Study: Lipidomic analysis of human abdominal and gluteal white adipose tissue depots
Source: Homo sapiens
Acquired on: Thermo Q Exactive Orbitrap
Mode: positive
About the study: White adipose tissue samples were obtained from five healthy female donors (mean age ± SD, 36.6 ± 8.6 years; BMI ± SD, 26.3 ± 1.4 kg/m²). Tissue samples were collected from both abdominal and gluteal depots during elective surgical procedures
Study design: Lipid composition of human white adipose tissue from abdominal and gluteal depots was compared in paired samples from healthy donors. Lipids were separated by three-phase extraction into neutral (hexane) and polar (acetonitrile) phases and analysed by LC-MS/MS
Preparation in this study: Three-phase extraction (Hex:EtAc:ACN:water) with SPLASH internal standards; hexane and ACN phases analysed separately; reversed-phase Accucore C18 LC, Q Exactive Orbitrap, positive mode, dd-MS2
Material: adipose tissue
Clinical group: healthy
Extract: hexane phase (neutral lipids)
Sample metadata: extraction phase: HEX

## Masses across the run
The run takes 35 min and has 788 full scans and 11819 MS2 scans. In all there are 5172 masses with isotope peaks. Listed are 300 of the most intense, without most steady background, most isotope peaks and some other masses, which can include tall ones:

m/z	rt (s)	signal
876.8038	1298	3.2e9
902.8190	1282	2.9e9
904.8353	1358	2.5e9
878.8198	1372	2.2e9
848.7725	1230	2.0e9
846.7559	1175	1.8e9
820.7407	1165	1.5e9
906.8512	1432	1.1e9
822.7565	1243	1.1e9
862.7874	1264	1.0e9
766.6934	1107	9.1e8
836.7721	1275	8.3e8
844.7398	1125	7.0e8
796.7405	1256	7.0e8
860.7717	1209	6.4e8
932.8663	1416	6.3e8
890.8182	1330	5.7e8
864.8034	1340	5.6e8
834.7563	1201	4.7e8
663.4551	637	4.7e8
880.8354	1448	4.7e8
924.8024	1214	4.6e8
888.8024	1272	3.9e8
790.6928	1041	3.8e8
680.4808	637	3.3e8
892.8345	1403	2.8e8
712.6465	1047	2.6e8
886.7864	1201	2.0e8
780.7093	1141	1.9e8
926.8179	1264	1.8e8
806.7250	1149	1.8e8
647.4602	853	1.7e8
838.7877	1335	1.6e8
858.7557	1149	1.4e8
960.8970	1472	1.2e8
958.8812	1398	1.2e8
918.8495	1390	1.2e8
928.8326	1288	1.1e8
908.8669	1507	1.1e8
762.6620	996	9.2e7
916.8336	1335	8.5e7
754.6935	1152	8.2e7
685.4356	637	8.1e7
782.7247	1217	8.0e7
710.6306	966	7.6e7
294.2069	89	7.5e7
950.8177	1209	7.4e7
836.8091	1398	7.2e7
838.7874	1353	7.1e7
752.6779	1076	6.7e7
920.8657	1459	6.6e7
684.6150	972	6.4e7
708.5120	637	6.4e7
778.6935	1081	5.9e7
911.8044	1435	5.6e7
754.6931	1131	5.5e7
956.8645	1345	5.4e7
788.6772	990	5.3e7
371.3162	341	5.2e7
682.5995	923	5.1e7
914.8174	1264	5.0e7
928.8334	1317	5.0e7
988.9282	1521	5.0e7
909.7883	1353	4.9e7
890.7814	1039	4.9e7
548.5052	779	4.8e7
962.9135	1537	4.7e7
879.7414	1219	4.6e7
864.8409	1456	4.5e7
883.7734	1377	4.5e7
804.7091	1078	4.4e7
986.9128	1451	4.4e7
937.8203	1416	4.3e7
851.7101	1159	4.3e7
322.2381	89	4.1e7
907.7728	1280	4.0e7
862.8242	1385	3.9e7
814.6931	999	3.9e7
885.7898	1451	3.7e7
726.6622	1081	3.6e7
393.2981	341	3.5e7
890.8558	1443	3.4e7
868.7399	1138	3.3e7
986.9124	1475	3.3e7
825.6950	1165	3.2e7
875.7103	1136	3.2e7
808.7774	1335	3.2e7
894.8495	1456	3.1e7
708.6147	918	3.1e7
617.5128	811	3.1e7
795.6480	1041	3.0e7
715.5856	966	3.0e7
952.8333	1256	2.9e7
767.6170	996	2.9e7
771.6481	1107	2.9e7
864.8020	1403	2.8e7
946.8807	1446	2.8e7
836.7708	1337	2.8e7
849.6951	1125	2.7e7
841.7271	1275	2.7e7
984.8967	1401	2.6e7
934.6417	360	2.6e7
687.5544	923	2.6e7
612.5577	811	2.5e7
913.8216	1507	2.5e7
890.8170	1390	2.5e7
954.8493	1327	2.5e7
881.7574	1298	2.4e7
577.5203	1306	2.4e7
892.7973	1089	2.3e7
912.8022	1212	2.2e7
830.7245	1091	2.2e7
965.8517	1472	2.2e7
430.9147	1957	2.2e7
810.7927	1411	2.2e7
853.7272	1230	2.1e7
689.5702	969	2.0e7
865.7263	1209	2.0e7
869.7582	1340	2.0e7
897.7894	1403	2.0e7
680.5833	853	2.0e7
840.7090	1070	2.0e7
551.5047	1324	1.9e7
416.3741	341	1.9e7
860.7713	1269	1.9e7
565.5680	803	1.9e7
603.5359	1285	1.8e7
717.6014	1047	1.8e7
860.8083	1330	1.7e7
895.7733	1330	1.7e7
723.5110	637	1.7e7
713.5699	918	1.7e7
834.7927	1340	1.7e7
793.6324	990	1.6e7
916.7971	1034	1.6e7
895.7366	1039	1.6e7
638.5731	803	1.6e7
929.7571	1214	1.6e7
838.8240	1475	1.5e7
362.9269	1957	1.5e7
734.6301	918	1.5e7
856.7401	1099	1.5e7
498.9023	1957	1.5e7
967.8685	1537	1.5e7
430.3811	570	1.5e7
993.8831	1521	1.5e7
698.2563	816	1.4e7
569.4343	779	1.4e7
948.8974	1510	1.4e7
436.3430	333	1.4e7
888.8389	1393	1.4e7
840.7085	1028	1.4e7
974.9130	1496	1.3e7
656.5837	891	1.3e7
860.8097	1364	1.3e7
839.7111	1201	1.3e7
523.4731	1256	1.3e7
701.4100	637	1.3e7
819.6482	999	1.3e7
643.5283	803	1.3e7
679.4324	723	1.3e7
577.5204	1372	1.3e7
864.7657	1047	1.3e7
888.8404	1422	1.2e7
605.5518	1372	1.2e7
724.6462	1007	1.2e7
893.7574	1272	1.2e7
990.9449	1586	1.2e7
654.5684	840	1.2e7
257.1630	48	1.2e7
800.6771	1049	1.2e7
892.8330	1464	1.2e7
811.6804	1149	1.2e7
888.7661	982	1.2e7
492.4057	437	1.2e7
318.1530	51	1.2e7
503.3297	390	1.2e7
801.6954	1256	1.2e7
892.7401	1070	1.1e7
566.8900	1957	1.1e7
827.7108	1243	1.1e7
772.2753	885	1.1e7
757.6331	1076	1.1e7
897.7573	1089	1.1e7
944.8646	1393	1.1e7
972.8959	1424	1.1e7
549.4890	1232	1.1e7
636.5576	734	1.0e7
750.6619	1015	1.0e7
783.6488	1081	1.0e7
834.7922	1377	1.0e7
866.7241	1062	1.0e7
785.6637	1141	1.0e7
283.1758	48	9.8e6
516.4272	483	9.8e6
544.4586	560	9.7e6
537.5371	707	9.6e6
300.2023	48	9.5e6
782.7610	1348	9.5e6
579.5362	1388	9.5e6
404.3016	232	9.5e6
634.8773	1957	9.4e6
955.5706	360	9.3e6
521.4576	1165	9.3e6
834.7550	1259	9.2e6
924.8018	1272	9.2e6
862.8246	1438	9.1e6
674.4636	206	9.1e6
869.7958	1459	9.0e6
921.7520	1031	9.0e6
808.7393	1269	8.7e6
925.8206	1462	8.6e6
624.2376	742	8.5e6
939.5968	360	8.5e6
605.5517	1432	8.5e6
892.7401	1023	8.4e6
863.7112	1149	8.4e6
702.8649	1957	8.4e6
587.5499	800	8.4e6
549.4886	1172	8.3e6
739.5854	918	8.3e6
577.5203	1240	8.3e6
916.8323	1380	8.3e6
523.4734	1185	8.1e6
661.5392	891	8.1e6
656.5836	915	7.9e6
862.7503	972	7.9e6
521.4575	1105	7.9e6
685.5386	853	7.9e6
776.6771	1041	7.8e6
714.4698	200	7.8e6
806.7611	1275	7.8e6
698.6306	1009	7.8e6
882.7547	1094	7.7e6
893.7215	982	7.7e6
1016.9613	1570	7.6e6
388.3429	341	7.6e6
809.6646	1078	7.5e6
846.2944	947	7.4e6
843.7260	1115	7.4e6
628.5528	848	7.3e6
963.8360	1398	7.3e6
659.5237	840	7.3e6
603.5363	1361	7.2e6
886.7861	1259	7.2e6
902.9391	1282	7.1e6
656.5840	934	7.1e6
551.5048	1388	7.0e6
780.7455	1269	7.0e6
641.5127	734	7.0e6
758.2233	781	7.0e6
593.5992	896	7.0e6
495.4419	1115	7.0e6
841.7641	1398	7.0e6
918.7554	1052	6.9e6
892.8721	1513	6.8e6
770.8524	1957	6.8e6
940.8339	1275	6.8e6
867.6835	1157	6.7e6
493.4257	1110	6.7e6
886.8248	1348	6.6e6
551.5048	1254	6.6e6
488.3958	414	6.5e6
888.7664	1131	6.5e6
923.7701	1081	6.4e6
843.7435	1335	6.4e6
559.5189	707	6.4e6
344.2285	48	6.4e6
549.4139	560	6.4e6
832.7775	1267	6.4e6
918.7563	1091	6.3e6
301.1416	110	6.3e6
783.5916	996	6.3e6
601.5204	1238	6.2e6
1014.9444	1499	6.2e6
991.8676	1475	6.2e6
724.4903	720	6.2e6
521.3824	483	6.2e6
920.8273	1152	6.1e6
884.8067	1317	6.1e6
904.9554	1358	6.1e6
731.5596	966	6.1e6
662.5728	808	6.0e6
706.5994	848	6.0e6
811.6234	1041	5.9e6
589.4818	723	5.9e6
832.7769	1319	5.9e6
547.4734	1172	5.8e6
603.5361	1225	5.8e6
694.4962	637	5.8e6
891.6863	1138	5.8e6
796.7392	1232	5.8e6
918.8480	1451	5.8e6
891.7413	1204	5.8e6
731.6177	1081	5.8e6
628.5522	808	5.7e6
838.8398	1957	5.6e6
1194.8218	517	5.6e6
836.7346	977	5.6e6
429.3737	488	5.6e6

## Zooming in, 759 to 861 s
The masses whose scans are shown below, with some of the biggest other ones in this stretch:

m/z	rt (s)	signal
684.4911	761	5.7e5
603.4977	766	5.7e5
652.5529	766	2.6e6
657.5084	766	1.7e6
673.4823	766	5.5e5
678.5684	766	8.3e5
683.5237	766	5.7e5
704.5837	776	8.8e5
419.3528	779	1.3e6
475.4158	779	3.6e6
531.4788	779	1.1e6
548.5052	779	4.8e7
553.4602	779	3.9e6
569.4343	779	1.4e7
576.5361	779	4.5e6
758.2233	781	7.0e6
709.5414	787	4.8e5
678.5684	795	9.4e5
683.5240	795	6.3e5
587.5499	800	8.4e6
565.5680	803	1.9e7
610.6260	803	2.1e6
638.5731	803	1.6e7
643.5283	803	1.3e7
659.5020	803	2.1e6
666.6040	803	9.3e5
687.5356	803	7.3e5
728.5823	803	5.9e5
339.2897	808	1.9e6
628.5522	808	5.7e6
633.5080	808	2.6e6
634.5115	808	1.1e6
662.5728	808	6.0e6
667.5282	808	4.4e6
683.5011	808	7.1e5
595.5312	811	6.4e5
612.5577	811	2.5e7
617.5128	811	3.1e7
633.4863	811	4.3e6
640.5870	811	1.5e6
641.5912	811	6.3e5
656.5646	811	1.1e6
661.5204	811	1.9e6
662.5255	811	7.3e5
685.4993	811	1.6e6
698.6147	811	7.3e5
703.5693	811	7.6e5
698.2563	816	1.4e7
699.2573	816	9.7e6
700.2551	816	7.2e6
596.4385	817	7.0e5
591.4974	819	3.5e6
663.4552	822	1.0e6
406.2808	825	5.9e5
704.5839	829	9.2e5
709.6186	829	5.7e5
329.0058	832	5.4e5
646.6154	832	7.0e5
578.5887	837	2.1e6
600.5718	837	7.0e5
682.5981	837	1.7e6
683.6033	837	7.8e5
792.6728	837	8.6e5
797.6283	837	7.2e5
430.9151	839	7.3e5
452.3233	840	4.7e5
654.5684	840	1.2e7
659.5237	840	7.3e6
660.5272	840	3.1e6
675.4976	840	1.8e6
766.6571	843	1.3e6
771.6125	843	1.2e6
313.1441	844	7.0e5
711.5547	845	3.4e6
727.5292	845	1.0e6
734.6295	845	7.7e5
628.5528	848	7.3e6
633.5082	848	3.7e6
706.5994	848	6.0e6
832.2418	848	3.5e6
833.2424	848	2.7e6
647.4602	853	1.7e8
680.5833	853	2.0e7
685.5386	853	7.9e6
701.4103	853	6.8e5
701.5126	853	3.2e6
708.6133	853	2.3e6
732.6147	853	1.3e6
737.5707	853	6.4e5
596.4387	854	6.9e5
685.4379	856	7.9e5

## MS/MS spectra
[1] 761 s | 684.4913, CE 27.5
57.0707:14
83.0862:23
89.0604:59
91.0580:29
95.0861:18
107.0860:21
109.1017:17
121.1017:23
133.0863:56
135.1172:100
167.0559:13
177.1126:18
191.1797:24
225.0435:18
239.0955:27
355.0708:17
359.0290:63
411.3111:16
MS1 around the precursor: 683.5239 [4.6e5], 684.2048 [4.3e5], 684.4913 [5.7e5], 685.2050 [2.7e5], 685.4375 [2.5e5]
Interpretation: Tentative composition C34H70NO12+. The call may need more than this one scan. (p = 0.71) The spectrum may be mixed.
Peaks: 239.0955 C15H13NO2+•; 191.1797 C14H23+; 177.1126 C8H17O4+; 167.0559 C5H11O6+; 133.0863 C6H13O3+; 109.1017 C8H13+; 107.0860 C8H11+; 95.0861 C7H11+; 89.0604 C4H9O2+; 83.0862 C6H11+; 57.0707 C4H9+

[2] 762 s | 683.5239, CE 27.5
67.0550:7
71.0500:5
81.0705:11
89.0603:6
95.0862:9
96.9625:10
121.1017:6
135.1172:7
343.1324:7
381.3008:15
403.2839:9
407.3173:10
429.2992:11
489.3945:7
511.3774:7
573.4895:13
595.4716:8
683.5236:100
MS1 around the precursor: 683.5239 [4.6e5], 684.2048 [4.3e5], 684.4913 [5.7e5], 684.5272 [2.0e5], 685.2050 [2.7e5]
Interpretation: C41H72NaO6+; most likely C41H72O6 as [M+Na]+. No structure assigned. (p = 0.87). Likely class: Glycerolipids.
Peaks: 683.5236 C41H72NaO6+ precursor; 595.4716 C37H64NaO4+ (loss of C4H8O2); 511.3774 C31H52NaO4+ (loss of C10H20O2); 429.2992 C25H42NaO4+; 407.3173 C25H43O4+; 403.2839 C23H40NaO4+; 95.0862 C7H11+; 81.0705 C6H9+; 71.0500 C4H7O+; 67.0550 C5H7+

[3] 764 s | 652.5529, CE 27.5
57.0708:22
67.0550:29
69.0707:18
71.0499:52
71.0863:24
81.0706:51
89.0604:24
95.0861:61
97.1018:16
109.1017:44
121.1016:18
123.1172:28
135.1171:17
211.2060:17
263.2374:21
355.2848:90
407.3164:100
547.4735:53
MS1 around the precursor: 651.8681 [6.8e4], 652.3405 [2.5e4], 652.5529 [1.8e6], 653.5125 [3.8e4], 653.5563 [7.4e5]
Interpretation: Tentative composition C39H74NO6+.
Peaks: 547.4735 C35H63O4+ (loss of C4H11NO2); 407.3164 C25H43O4+; 355.2848 C21H39O4+; 263.2374 C18H31O+; 211.2060 C14H27O+; 109.1017 C8H13+; 97.1018 C7H13+; 95.0861 C7H11+; 81.0706 C6H9+; 71.0863 C5H11+; 71.0499 C4H7O+; 69.0707 C5H9+; 67.0550 C5H7+; 57.0708 C4H9+

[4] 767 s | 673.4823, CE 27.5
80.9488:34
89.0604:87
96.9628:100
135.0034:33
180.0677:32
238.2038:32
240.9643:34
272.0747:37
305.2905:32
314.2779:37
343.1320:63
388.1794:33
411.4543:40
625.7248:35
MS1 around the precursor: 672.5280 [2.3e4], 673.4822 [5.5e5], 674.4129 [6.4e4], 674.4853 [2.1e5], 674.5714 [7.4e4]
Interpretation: Elutes with scan 3, and the two masses fit one molecule, C39H70O6, as [M+NH4]+ there and [M+K]+ here. So this ion is probably C39H70KO6+.

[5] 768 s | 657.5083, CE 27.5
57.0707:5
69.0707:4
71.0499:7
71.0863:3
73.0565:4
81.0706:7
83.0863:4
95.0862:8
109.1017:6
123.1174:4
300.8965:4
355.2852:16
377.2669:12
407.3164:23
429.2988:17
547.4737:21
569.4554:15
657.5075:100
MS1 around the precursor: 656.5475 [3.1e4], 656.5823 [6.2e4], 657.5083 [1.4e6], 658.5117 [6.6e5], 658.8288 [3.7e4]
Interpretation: Comes out with scan 3, and the two masses fit one molecule, C39H70O6, as [M+NH4]+ there and [M+Na]+ here. That would make the ion C39H70NaO6+.
Peaks: 657.5075 C39H70NaO6+ precursor; 569.4554 C35H62NaO4+ (loss of C4H8O2); 429.2988 C25H42NaO4+; 377.2669 C21H38NaO4+; 355.2852 C21H39O4+; 109.1017 C8H13+; 95.0862 C7H11+; 83.0863 C6H11+; 81.0706 C6H9+; 71.0863 C5H11+; 71.0499 C4H7O+; 69.0707 C5H9+; 57.0707 C4H9+

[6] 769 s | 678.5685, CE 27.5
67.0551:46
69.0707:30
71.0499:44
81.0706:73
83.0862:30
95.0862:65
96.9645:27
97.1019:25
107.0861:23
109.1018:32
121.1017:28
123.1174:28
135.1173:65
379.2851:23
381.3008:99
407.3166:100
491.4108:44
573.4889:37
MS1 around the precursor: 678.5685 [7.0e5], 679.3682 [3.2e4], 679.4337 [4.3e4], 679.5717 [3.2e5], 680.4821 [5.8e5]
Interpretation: Elutes with scan 2, and the two masses fit one molecule, C41H72O6, as [M+Na]+ there and [M+NH4]+ here. Lipid: TG 38:3 (C41H72O6, [M+NH4]+).
Peaks: 573.4889 C37H65O4+ (loss of C4H11NO2); 491.4108 C31H55O4+ (loss of C10H21NO2); 407.3166 C25H43O4+; 381.3008 C23H41O4+; 379.2851 C23H39O4+; 109.1018 C8H13+; 107.0861 C8H11+; 97.1019 C7H13+; 95.0862 C7H11+; 83.0862 C6H11+; 81.0706 C6H9+; 71.0499 C4H7O+; 69.0707 C5H9+; 67.0551 C5H7+

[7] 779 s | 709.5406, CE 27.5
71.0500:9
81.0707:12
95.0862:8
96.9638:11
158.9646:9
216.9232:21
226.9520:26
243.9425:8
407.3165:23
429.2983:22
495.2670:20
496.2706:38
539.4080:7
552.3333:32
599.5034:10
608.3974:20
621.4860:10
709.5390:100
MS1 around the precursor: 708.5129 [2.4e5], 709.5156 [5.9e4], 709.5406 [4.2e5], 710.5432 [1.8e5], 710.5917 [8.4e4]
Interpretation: Tentative composition C43H74NaO6+. Another ion of the same compound would help confirm this. Much of the strong signal is not assigned to this ion.

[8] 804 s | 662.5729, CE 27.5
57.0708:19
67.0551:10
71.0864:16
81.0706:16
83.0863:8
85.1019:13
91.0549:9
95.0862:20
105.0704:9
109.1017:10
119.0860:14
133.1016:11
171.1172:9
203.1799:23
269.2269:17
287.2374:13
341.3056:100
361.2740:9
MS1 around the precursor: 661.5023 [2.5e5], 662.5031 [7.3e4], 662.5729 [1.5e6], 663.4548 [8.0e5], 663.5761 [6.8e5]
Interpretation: [M+NH4]+ of C41H72O5. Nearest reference: DG 18:0_20:4; the fit is partial. Class: diacylglycerol.
Peaks: 341.3056 C21H41O3+; 287.2374 C20H31O+; 269.2269 C20H29+; 203.1799 C15H23+; 171.1172 C13H15+; 133.1016 C10H13+; 119.0860 C9H11+; 109.1017 C8H13+; 105.0704 C8H9+; 95.0862 C7H11+; 91.0549 C7H7+

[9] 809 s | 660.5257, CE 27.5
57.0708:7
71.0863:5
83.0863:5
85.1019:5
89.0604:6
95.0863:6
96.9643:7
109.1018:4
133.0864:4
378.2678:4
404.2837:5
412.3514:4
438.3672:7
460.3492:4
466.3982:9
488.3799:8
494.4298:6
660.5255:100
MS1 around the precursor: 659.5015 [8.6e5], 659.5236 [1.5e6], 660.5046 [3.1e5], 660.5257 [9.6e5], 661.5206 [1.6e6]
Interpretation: Tentative composition C39H72NaO6+. The selected precursor is its M+1 isotope peak. (p = 0.86)

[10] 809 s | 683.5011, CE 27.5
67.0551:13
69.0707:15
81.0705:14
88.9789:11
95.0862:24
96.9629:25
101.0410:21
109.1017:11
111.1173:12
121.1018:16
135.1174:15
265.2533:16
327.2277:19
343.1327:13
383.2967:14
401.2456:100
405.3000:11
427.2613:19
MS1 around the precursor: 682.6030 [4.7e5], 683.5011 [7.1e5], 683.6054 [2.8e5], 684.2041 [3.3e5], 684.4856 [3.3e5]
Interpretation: Comes out with scan 8, and together they fit one molecule, C41H72O5, as [M+NH4]+ there and [M+K]+ here. Without that clue: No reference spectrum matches. No formula scored well. Fragments with one fitting formula: 111.1173 C8H15+, 109.1017 C8H13+, 95.0862 C7H11+, 81.0705 C6H9+, 69.0707 C5H9+, 67.0551 C5H7+.

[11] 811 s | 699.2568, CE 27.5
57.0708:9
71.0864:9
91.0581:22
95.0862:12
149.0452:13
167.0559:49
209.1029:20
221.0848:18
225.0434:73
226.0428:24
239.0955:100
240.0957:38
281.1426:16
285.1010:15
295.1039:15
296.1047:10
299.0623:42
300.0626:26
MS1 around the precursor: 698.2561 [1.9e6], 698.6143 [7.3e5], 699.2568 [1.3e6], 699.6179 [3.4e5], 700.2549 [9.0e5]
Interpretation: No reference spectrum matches. No formula scored well. Fragments with one fitting formula: 149.0452 C5H9O5+, 95.0862 C7H11+, 71.0864 C5H11+.

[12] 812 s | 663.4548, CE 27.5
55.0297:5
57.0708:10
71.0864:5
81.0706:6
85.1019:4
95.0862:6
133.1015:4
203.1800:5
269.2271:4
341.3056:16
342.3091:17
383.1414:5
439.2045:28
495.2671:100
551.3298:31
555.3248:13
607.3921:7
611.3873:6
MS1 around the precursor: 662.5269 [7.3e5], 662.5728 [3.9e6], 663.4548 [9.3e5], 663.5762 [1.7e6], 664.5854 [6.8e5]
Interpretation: [M+H]+ of C42H63O4P; best candidate, uncertain: Tris(2,4-di-tert-butylphenyl)phosphate, CC(C)(C)c1ccc(OP(=O)(Oc2ccc(C(C)(C)C)cc2C(C)(C)C)Oc2ccc(C(C)(C)C)cc2C(C)(C)C)c(C(C)(C)C)c1. (p = 0.55) The spectrum may be mixed.
Peaks: 607.3921 C38H56O4P+ (loss of C4H8); 551.3298 C34H48O4P+ (loss of C8H16); 495.2671 C30H40O4P+ (loss of C12H24); 439.2045 C26H32O4P+; 383.1414 C22H24O4P+; 203.1800 C15H23+; 95.0862 C7H11+; 85.1019 C6H13+; 81.0706 C6H9+; 71.0864 C5H11+; 57.0708 C4H9+
Structure candidates for C42H63O4P [M+H]+, most likely first: Tris(2,4-di-tert-butylphenyl)phosphate, CC(C)(C)c1ccc(OP(=O)(Oc2ccc(C(C)(C)C)cc2C(C)(C)C)Oc2ccc(C(C)(C)C)cc2C(C)(C)C)c(C(C)(C)C)c1 (55%); tris(3,5-ditert-butylphenyl) phosphate, CC(C)(C)c1cc(OP(=O)(Oc2cc(C(C)(C)C)cc(C(C)(C)C)c2)Oc2cc(C(C)(C)C)cc(C(C)(C)C)c2)cc(C(C)(C)C)c1 (10%); tris(3,4-ditert-butylphenyl) phosphate, CC(C)(C)c1ccc(OP(=O)(Oc2ccc(C(C)(C)C)c(C(C)(C)C)c2)Oc2ccc(C(C)(C)C)c(C(C)(C)C)c2)cc1C(C)(C)C (5%); tris(2,5-ditert-butylphenyl) phosphate, CC(C)(C)c1ccc(C(C)(C)C)c(OP(=O)(Oc2cc(C(C)(C)C)ccc2C(C)(C)C)Oc2cc(C(C)(C)C)ccc2C(C)(C)C)c1 (5%); other (25%)

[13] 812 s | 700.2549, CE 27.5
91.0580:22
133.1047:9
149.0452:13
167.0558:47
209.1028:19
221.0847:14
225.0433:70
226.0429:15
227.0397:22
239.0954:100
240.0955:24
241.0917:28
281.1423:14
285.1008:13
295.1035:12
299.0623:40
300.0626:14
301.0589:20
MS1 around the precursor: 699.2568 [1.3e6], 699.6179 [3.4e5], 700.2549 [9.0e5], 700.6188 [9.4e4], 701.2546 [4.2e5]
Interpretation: Reads as siloxane background ion. A better scan would help confirm this. (p = 0.93)

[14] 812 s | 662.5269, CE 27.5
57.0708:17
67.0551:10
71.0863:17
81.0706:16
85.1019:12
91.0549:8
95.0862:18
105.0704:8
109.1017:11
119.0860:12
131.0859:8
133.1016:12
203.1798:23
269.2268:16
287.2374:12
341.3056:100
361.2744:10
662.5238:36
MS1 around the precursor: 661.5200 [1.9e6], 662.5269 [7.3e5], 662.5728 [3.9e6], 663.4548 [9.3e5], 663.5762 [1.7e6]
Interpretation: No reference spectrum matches. Candidate ion formulas, none certain: C42H68N3O3+, score 0.40. Fragments with one fitting formula: 133.1016 C10H13+, 131.0859 C10H11+, 119.0860 C9H11+, 109.1017 C8H13+, 105.0704 C8H9+, 95.0862 C7H11+, 91.0549 C7H7+, 85.1019 C6H13+, 81.0706 C6H9+, 71.0863 C5H11+, 67.0551 C5H7+. The spectrum may be mixed.

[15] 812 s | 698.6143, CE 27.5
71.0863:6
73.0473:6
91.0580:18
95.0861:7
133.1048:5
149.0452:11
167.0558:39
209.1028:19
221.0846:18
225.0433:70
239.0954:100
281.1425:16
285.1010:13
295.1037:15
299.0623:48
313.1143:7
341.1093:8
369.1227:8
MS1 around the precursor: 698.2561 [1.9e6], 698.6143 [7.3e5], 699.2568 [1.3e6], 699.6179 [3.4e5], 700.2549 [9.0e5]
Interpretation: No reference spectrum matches. No formula scored well. Fragments with one fitting formula: 149.0452 C5H9O5+, 95.0861 C7H11+, 71.0863 C5H11+. The spectrum may be mixed.

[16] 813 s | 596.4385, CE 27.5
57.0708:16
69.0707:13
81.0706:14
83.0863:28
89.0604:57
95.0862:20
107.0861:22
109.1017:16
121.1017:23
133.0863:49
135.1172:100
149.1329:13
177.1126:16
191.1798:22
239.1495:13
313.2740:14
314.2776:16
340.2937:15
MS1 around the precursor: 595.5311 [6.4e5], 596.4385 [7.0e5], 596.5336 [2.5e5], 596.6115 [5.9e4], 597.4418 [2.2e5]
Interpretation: Tentative composition C30H62NO10+. (p = 0.52).
Peaks: 239.1495 C10H23O6+; 191.1798 C14H23+; 177.1126 C8H17O4+; 133.0863 C6H13O3+; 109.1017 C8H13+; 107.0861 C8H11+; 95.0862 C7H11+; 89.0604 C4H9O2+; 83.0863 C6H11+; 81.0706 C6H9+; 69.0707 C5H9+; 57.0708 C4H9+

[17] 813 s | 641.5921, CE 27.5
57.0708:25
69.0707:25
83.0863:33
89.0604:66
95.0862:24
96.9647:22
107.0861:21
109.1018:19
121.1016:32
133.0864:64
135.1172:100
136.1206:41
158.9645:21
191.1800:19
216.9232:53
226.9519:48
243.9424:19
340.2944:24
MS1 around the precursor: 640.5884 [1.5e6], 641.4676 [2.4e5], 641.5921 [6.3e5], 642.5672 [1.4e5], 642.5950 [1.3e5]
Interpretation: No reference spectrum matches. No formula scored well. Fragments with one fitting formula: 133.0864 C6H13O3+, 109.1018 C8H13+, 107.0861 C8H11+, 95.0862 C7H11+, 89.0604 C4H9O2+, 83.0863 C6H11+, 69.0707 C5H9+, 57.0708 C4H9+.

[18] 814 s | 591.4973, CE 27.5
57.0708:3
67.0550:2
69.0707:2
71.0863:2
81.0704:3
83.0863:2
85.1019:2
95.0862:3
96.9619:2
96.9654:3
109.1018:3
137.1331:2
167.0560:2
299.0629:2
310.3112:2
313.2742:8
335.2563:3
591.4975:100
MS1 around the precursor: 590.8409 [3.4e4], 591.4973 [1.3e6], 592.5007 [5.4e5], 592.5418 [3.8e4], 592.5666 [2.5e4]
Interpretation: C35H68NaO5+; most likely C35H68O5 as [M+Na]+. No structure assigned. (p = 0.74). Likely class: Glycerolipids.
Peaks: 591.4975 C35H68NaO5+ precursor; 335.2563 C19H36NaO3+; 313.2742 C19H37O3+; 109.1018 C8H13+; 95.0862 C7H11+; 85.1019 C6H13+; 83.0863 C6H11+; 81.0704 C6H9+; 71.0863 C5H11+; 69.0707 C5H9+; 67.0550 C5H7+; 57.0708 C4H9+

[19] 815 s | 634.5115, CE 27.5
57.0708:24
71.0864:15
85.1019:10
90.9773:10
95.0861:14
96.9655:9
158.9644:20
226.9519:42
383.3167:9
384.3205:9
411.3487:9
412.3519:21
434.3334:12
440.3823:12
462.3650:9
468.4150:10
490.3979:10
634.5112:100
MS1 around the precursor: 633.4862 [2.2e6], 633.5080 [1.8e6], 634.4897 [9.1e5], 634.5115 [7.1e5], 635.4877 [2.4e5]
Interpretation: Composition C37H70NaO6+; not identified further. The selected precursor is its M+1 isotope peak. The spectrum may be mixed.

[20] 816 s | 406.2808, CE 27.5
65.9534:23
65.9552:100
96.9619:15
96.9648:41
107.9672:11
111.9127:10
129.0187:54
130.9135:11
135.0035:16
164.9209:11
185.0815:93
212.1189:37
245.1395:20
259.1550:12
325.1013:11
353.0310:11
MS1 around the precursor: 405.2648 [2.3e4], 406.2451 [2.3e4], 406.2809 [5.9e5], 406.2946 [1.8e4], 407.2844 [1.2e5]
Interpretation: Composition C20H40NO7+; not identified further. A better scan would help confirm this. Much of the strong signal is not assigned to this ion.

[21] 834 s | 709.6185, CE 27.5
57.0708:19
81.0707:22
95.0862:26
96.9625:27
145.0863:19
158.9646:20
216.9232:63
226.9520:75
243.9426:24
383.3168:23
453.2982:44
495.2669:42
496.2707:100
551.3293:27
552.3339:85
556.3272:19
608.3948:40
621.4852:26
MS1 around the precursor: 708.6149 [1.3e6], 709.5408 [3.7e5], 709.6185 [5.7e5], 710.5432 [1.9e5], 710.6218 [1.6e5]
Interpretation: Tentative composition C43H82NO6+. The selected precursor is its M+1 isotope peak.

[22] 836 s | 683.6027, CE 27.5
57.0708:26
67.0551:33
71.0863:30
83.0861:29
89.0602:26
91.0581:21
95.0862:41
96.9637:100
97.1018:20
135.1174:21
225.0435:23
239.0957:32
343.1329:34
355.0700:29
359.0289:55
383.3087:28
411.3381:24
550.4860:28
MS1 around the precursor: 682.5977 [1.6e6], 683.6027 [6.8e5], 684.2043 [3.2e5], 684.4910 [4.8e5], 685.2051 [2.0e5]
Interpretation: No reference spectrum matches. No formula scored well. Fragments with one fitting formula: 97.1018 C7H13+, 95.0862 C7H11+, 89.0602 C4H9O2+, 83.0861 C6H11+, 71.0863 C5H11+, 67.0551 C5H7+.

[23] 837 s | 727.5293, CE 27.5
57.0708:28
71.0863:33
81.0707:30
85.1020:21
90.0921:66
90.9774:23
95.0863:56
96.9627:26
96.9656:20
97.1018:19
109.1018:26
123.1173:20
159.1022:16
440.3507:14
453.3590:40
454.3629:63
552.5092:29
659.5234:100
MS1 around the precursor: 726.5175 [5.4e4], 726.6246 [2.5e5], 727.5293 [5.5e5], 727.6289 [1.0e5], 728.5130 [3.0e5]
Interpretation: Tentative composition C43H76KO6+. Another ion of the same compound would help confirm this.

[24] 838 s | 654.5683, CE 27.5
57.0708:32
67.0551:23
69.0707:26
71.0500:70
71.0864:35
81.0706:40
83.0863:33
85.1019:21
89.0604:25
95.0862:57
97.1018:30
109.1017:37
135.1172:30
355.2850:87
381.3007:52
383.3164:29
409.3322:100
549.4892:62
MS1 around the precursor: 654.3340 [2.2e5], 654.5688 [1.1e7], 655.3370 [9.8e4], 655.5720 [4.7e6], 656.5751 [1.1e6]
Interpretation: triacylglycerol; TG 36:1; C39H72O6; [M+NH4]+.
Peaks: 549.4892 C35H65O4+ (loss of C4H11NO2); 409.3322 C25H45O4+; 383.3164 C23H43O4+; 381.3007 C23H41O4+; 355.2850 C21H39O4+; 109.1017 C8H13+; 97.1018 C7H13+; 95.0862 C7H11+; 85.1019 C6H13+; 83.0863 C6H11+; 81.0706 C6H9+; 71.0864 C5H11+; 71.0500 C4H7O+; 69.0707 C5H9+; 67.0551 C5H7+; 57.0708 C4H9+

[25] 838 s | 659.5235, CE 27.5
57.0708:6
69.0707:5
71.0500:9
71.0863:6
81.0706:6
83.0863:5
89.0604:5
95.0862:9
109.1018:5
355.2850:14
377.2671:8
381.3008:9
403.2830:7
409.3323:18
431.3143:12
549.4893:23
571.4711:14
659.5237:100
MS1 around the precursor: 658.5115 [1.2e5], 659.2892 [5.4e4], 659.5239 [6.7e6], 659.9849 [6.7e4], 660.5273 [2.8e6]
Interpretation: Elutes with scan 24, and the two masses fit one molecule, C39H72O6, as [M+NH4]+ there and [M+Na]+ here. So this ion is probably C39H72NaO6+.
Peaks: 659.5237 C39H72NaO6+ precursor; 571.4711 C35H64NaO4+ (loss of C4H8O2); 431.3143 C25H44NaO4+; 403.2830 C23H40NaO4+; 377.2671 C21H38NaO4+; 109.1018 C8H13+; 95.0862 C7H11+; 83.0863 C6H11+; 81.0706 C6H9+; 71.0863 C5H11+; 71.0500 C4H7O+; 69.0707 C5H9+; 57.0708 C4H9+

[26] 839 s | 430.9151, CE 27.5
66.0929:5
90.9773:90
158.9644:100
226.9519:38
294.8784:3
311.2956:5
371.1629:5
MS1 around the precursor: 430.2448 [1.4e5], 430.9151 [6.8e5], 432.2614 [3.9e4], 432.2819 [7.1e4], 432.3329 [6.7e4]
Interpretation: Reads as salt cluster ion. (p = 0.84)

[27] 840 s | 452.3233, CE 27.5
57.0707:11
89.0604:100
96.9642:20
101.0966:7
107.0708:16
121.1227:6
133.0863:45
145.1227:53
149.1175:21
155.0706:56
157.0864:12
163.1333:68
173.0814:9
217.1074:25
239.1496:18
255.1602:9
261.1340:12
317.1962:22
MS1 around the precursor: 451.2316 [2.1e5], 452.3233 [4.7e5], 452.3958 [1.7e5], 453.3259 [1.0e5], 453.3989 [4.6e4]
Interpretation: Likely Bis[2-(2-butoxyethoxy)ethyl] hexandioate, CCCCOCCOCCOC(=O)CCCCC(=O)OCCOCCOCCCC (C22H42O8, [M+NH4]+). (p = 0.72).
Peaks: 239.1496 C10H23O6+; 217.1074 C10H17O5+; 173.0814 C8H13O4+; 163.1333 C8H19O3+; 157.0864 C8H13O3+; 155.0706 C8H11O3+; 145.1227 C8H17O2+; 133.0863 C6H13O3+; 107.0708 C4H11O3+; 101.0966 C6H13O+; 89.0604 C4H9O2+; 57.0707 C4H9+
Structure candidates for C22H42O8 [M+NH4]+, most likely first: Bis[2-(2-butoxyethoxy)ethyl] hexandioate, CCCCOCCOCCOC(=O)CCCCC(=O)OCCOCCOCCCC (72%); other (28%)

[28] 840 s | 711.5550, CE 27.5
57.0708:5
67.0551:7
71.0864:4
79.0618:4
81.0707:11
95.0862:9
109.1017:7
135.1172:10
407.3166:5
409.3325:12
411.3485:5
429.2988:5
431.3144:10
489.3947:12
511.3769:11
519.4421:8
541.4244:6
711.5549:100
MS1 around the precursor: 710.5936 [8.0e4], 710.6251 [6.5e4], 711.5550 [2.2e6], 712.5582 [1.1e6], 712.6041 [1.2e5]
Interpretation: Appears at about the same time as scan 23, and together they fit one molecule, C43H76O6, as [M+K]+ there and [M+Na]+ here. So this ion is probably C43H76NaO6+.
Peaks: 711.5549 C43H76NaO6+ precursor; 541.4244 C33H58NaO4+ (loss of C10H18O2); 511.3769 C31H52NaO4+; 431.3144 C25H44NaO4+; 429.2988 C25H42NaO4+; 411.3485 C25H47O4+; 409.3325 C25H45O4+; 109.1017 C8H13+; 95.0862 C7H11+; 81.0707 C6H9+; 71.0864 C5H11+; 67.0551 C5H7+; 57.0708 C4H9+

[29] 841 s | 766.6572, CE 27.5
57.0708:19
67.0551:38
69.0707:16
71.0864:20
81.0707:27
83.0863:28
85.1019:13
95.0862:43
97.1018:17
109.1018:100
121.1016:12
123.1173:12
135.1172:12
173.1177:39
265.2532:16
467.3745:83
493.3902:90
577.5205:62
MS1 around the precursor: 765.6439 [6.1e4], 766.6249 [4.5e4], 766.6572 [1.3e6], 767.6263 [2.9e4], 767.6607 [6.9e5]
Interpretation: Tentative composition C46H88NO7+.
Peaks: 577.5205 C37H69O4+ (loss of C9H19NO3); 493.3902 C30H53O5+; 467.3745 C28H51O5+; 265.2532 C18H33O+; 173.1177 C9H17O3+; 109.1018 C8H13+; 97.1018 C7H13+; 95.0862 C7H11+; 85.1019 C6H13+; 83.0863 C6H11+; 81.0707 C6H9+; 71.0864 C5H11+; 69.0707 C5H9+; 67.0551 C5H7+; 57.0708 C4H9+

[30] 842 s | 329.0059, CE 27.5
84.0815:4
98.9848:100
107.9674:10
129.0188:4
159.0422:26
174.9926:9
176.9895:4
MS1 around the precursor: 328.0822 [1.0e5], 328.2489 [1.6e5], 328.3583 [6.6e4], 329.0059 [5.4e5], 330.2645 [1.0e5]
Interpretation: Tentative composition C9H19Cl3O4P+. The selected precursor is its M+2 isotope peak.

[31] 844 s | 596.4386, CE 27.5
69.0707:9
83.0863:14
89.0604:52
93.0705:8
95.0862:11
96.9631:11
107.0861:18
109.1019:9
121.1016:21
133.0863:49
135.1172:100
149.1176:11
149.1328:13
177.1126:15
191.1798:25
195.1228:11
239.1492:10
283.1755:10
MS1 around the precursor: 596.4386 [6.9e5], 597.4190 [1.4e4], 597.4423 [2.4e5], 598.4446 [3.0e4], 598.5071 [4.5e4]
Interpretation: Tentative composition C30H62NO10+. (p = 0.52).
Peaks: 283.1755 C12H27O7+; 239.1492 C10H23O6+; 195.1228 C8H19O5+; 191.1798 C14H23+; 177.1126 C8H17O4+; 133.0863 C6H13O3+; 109.1019 C8H13+; 107.0861 C8H11+; 95.0862 C7H11+; 93.0705 C7H9+; 89.0604 C4H9O2+; 83.0863 C6H11+; 69.0707 C5H9+

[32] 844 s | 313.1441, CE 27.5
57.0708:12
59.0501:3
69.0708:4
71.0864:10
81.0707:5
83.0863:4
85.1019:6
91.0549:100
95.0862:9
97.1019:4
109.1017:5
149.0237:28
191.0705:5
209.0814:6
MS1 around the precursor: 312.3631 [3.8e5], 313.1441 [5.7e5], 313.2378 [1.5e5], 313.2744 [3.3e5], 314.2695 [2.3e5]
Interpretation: [M+H]+ of C19H20O4; probably Benzyl butyl phthalate, CCCCOC(=O)c1ccccc1C(=O)OCc1ccccc1 or a near isomer. (p = 0.89) Likely class: Benzene and substituted derivatives. The spectrum may be mixed.
Peaks: 209.0814 C11H13O4+ (loss of C8H8); 191.0705 C11H11O3+ (loss of C8H10O); 149.0237 C8H5O3+ (loss of C11H16O); 109.1017 C8H13+; 95.0862 C7H11+; 91.0549 C7H7+; 85.1019 C6H13+; 81.0707 C6H9+; 71.0864 C5H11+; 69.0708 C5H9+; 57.0708 C4H9+

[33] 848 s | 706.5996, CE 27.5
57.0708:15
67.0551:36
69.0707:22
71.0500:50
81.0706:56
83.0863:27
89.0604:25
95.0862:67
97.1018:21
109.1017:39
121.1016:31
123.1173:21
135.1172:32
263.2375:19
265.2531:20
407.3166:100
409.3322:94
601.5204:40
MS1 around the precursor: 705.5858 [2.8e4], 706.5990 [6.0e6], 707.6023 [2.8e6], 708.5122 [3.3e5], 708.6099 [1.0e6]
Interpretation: Appears at about the same time as scan 23, and the two masses fit one molecule, C43H76O6, as [M+K]+ there and [M+NH4]+ here. triacylglycerol; TG 40:3; C43H76O6; [M+NH4]+.
Peaks: 601.5204 C39H69O4+ (loss of C4H11NO2); 409.3322 C25H45O4+; 407.3166 C25H43O4+; 265.2531 C18H33O+; 263.2375 C18H31O+; 109.1017 C8H13+; 97.1018 C7H13+; 95.0862 C7H11+; 83.0863 C6H11+; 81.0706 C6H9+; 71.0500 C4H7O+; 69.0707 C5H9+; 67.0551 C5H7+; 57.0708 C4H9+

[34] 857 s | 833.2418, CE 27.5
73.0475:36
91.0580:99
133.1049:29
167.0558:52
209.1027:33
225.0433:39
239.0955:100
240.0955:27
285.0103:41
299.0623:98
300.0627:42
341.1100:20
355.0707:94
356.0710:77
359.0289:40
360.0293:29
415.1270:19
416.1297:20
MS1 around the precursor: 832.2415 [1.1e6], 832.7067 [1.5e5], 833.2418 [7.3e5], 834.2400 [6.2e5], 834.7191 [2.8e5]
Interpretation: Reads as siloxane background ion. (p = 0.95)

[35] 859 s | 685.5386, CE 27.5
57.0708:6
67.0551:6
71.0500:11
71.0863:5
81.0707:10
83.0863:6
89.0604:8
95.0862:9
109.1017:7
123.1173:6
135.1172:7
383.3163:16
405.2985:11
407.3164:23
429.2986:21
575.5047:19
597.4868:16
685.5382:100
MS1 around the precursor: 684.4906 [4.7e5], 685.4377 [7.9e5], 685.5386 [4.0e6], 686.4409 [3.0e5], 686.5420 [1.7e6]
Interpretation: Tentative composition C41H74NaO6+.
Peaks: 685.5382 C41H74NaO6+ precursor; 597.4868 C37H66NaO4+ (loss of C4H8O2); 429.2986 C25H42NaO4+; 405.2985 C23H42NaO4+; 109.1017 C8H13+; 95.0862 C7H11+; 83.0863 C6H11+; 81.0707 C6H9+; 71.0863 C5H11+; 71.0500 C4H7O+; 67.0551 C5H7+; 57.0708 C4H9+

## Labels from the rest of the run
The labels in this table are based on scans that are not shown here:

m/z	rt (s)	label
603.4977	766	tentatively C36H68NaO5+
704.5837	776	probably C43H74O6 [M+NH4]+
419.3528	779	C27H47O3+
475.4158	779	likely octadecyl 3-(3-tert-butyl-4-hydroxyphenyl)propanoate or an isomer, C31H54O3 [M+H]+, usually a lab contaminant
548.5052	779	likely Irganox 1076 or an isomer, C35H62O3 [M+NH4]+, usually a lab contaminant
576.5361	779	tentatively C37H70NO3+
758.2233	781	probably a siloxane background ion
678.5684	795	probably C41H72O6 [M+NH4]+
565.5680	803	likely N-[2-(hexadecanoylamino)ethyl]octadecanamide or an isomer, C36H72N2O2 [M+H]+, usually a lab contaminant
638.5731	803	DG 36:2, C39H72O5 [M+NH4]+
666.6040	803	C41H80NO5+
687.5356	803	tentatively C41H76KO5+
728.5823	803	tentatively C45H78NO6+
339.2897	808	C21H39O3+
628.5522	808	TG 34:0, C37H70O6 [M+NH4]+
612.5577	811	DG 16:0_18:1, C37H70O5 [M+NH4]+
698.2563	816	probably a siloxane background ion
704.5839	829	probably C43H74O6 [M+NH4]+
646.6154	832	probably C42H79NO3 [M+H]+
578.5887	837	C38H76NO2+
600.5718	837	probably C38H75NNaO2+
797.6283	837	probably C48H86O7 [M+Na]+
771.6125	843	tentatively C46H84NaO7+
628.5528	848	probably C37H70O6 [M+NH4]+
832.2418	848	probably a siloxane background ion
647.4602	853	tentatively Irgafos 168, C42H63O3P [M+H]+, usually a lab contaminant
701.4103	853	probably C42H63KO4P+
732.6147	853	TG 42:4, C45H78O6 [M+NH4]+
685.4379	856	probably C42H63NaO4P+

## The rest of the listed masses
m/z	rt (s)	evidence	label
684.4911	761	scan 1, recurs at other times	tentatively C34H70NO12+ (the spectrum may be mixed) (perhaps background, or a peak's tail)
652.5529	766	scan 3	tentatively C39H74NO6+, which with 657.5084 and 673.4823 fits [M+NH4]+ of C39H70O6
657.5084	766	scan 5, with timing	probably [M+Na]+ of the molecule that gives 652.5529 (tentatively C39H70O6)
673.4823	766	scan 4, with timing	probably [M+K]+ of the molecule that gives 652.5529 (tentatively C39H70O6)
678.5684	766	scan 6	TG 38:3, C41H72O6 [M+NH4]+
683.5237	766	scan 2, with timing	probably [M+Na]+ of the molecule that gives 678.5684 (TG 38:3)
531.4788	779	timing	probably [M+H]+ of the molecule that gives 548.5052 (likely Irganox 1076 or an isomer), usually a lab contaminant
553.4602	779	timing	probably [M+Na]+ of the molecule that gives 548.5052 (likely Irganox 1076 or an isomer), usually a lab contaminant
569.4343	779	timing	probably [M+K]+ of the molecule that gives 548.5052 (likely Irganox 1076 or an isomer), usually a lab contaminant
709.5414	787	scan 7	tentatively C43H74NaO6+ (the spectrum may be mixed)
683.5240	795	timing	probably [M+Na]+ of the molecule that gives 678.5684 (C41H72O6)
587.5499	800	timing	probably [M+Na]+ of the molecule that gives 565.5680 (likely N-[2-(hexadecanoylamino)ethyl]octadecanamide or an isomer), usually a lab contaminant
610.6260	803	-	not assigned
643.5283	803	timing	probably [M+Na]+ of the molecule that gives 638.5731 (DG 36:2)
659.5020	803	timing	probably [M+K]+ of the molecule that gives 638.5731 (DG 36:2)
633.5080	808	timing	probably [M+Na]+ of the molecule that gives 628.5522 (TG 34:0)
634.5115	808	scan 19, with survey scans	probably an isotope peak of 633.5080
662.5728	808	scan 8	tentatively DG 18:0_20:4 or an isomer, C41H72O5 [M+NH4]+
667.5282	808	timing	probably [M+Na]+ of the molecule that gives 662.5728 (tentatively DG 18:0_20:4 or an isomer)
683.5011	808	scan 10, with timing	probably [M+K]+ of the molecule that gives 662.5728 (tentatively DG 18:0_20:4 or an isomer)
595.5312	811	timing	probably [M+H]+ of the molecule that gives 612.5577 (DG 16:0_18:1)
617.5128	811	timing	probably [M+Na]+ of the molecule that gives 612.5577 (DG 16:0_18:1)
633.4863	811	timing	probably [M+K]+ of the molecule that gives 612.5577 (DG 16:0_18:1)
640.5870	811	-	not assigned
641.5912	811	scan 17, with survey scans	probably an isotope peak of 640.5870
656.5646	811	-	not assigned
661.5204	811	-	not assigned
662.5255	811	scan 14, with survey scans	probably an isotope peak of 661.5204
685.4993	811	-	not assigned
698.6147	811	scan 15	not assigned
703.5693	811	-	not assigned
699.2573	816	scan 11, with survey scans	probably an isotope peak of 698.2563
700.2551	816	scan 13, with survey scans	probably an isotope peak of 698.2563
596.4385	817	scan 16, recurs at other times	tentatively C30H62NO10+ (perhaps background, or a peak's tail)
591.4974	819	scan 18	probably C35H68O5 [M+Na]+
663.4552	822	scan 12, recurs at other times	tentatively Tris(2,4-di-tert-butylphenyl)phosphate, C42H63O4P [M+H]+ (the spectrum may be mixed), usually a lab contaminant (perhaps background, or a peak's tail)
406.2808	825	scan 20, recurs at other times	probably C20H40NO7+ (the spectrum may be mixed) (perhaps background, or a peak's tail)
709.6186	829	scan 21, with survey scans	probably an isotope peak of 708.6139
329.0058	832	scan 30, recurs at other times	perhaps an isotope peak of C9H19Cl3O4P+ (perhaps background, or a peak's tail)
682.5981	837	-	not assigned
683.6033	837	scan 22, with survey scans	probably an isotope peak of 682.5981
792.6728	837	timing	probably [M+NH4]+ of the molecule that gives 797.6283 (C48H86O7)
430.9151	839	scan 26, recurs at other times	probably a salt cluster ion (perhaps background, or a peak's tail)
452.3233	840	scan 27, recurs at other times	likely Bis[2-(2-butoxyethoxy)ethyl] hexandioate, C22H42O8 [M+NH4]+, usually a lab contaminant (perhaps background, or a peak's tail)
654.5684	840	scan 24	TG 36:1, C39H72O6 [M+NH4]+
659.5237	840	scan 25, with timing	probably [M+Na]+ of the molecule that gives 654.5684 (TG 36:1)
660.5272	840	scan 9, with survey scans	probably an isotope peak of 659.5237
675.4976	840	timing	probably [M+K]+ of the molecule that gives 654.5684 (TG 36:1)
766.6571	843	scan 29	tentatively C46H88NO7+
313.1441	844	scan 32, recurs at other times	likely Benzyl butyl phthalate or an isomer, C19H20O4 [M+H]+ (the spectrum may be mixed), usually a lab contaminant (perhaps background, or a peak's tail)
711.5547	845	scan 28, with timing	probably [M+Na]+ of the molecule that gives 706.5994 (TG 40:3)
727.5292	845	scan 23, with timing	probably [M+K]+ of the molecule that gives 706.5994 (TG 40:3)
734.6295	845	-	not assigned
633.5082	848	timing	probably [M+Na]+ of the molecule that gives 628.5528 (C37H70O6)
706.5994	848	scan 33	TG 40:3, C43H76O6 [M+NH4]+
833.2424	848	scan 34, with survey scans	probably an isotope peak of 832.2418
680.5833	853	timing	probably [M+NH4]+ of the molecule that gives 685.5386 (tentatively C41H74O6)
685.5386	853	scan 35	tentatively C41H74NaO6+, which with 680.5833 and 701.5126 fits [M+Na]+ of C41H74O6
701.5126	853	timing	probably [M+K]+ of the molecule that gives 685.5386 (tentatively C41H74O6)
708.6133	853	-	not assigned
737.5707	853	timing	probably [M+Na]+ of the molecule that gives 732.6147 (TG 42:4)
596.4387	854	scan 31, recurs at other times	tentatively C30H62NO10+ (perhaps background, or a peak's tail)

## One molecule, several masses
- At 766 s, 2 masses probably come from one molecule, TG 38:3 (C41H72O6): 678.5684 [M+NH4]+ and 683.5237 [M+Na]+.
- At 766 s, 3 masses probably come from one molecule, C39H70O6: 652.5529 [M+NH4]+, 657.5084 [M+Na]+ and 673.4823 [M+K]+.
- At 779 s, 4 masses probably come from one molecule, likely Irganox 1076 or an isomer (C35H62O3), usually a lab contaminant: 548.5052 [M+NH4]+, 531.4788 [M+H]+, 553.4602 [M+Na]+ and 569.4343 [M+K]+.
- At 795 s, 2 masses probably come from one molecule, C41H72O6: 678.5684 [M+NH4]+ and 683.5240 [M+Na]+.
- At 803 s, 2 masses probably come from one molecule, likely N-[2-(hexadecanoylamino)ethyl]octadecanamide or an isomer (C36H72N2O2), usually a lab contaminant: 565.5680 [M+H]+ and 587.5499 [M+Na]+.
- At 803 s, 3 masses probably come from one molecule, DG 36:2 (C39H72O5): 638.5731 [M+NH4]+, 643.5283 [M+Na]+ and 659.5020 [M+K]+.
- At 808 s, 2 masses probably come from one molecule, TG 34:0 (C37H70O6): 628.5522 [M+NH4]+ and 633.5080 [M+Na]+.
- At 808 s, 3 masses probably come from one molecule, tentatively DG 18:0_20:4 or an isomer (C41H72O5): 662.5728 [M+NH4]+, 667.5282 [M+Na]+ and 683.5011 [M+K]+.
- At 811 s, 4 masses probably come from one molecule, DG 16:0_18:1 (C37H70O5): 612.5577 [M+NH4]+, 595.5312 [M+H]+, 617.5128 [M+Na]+ and 633.4863 [M+K]+.
- At 837 s, 2 masses probably come from one molecule, C48H86O7: 797.6283 [M+Na]+ and 792.6728 [M+NH4]+.
- At 840 s, 3 masses probably come from one molecule, TG 36:1 (C39H72O6): 654.5684 [M+NH4]+, 659.5237 [M+Na]+ and 675.4976 [M+K]+.
- At 848 s, 3 masses probably come from one molecule, TG 40:3 (C43H76O6): 706.5994 [M+NH4]+, 711.5547 [M+Na]+ and 727.5292 [M+K]+.
- At 848 s, 2 masses probably come from one molecule, C37H70O6: 628.5528 [M+NH4]+ and 633.5082 [M+Na]+.
- At 853 s, 2 masses probably come from one molecule, TG 42:4 (C45H78O6): 732.6147 [M+NH4]+ and 737.5707 [M+Na]+.
- At 853 s, 3 masses probably come from one molecule, C41H74O6: 685.5386 [M+Na]+, 680.5833 [M+NH4]+ and 701.5126 [M+K]+.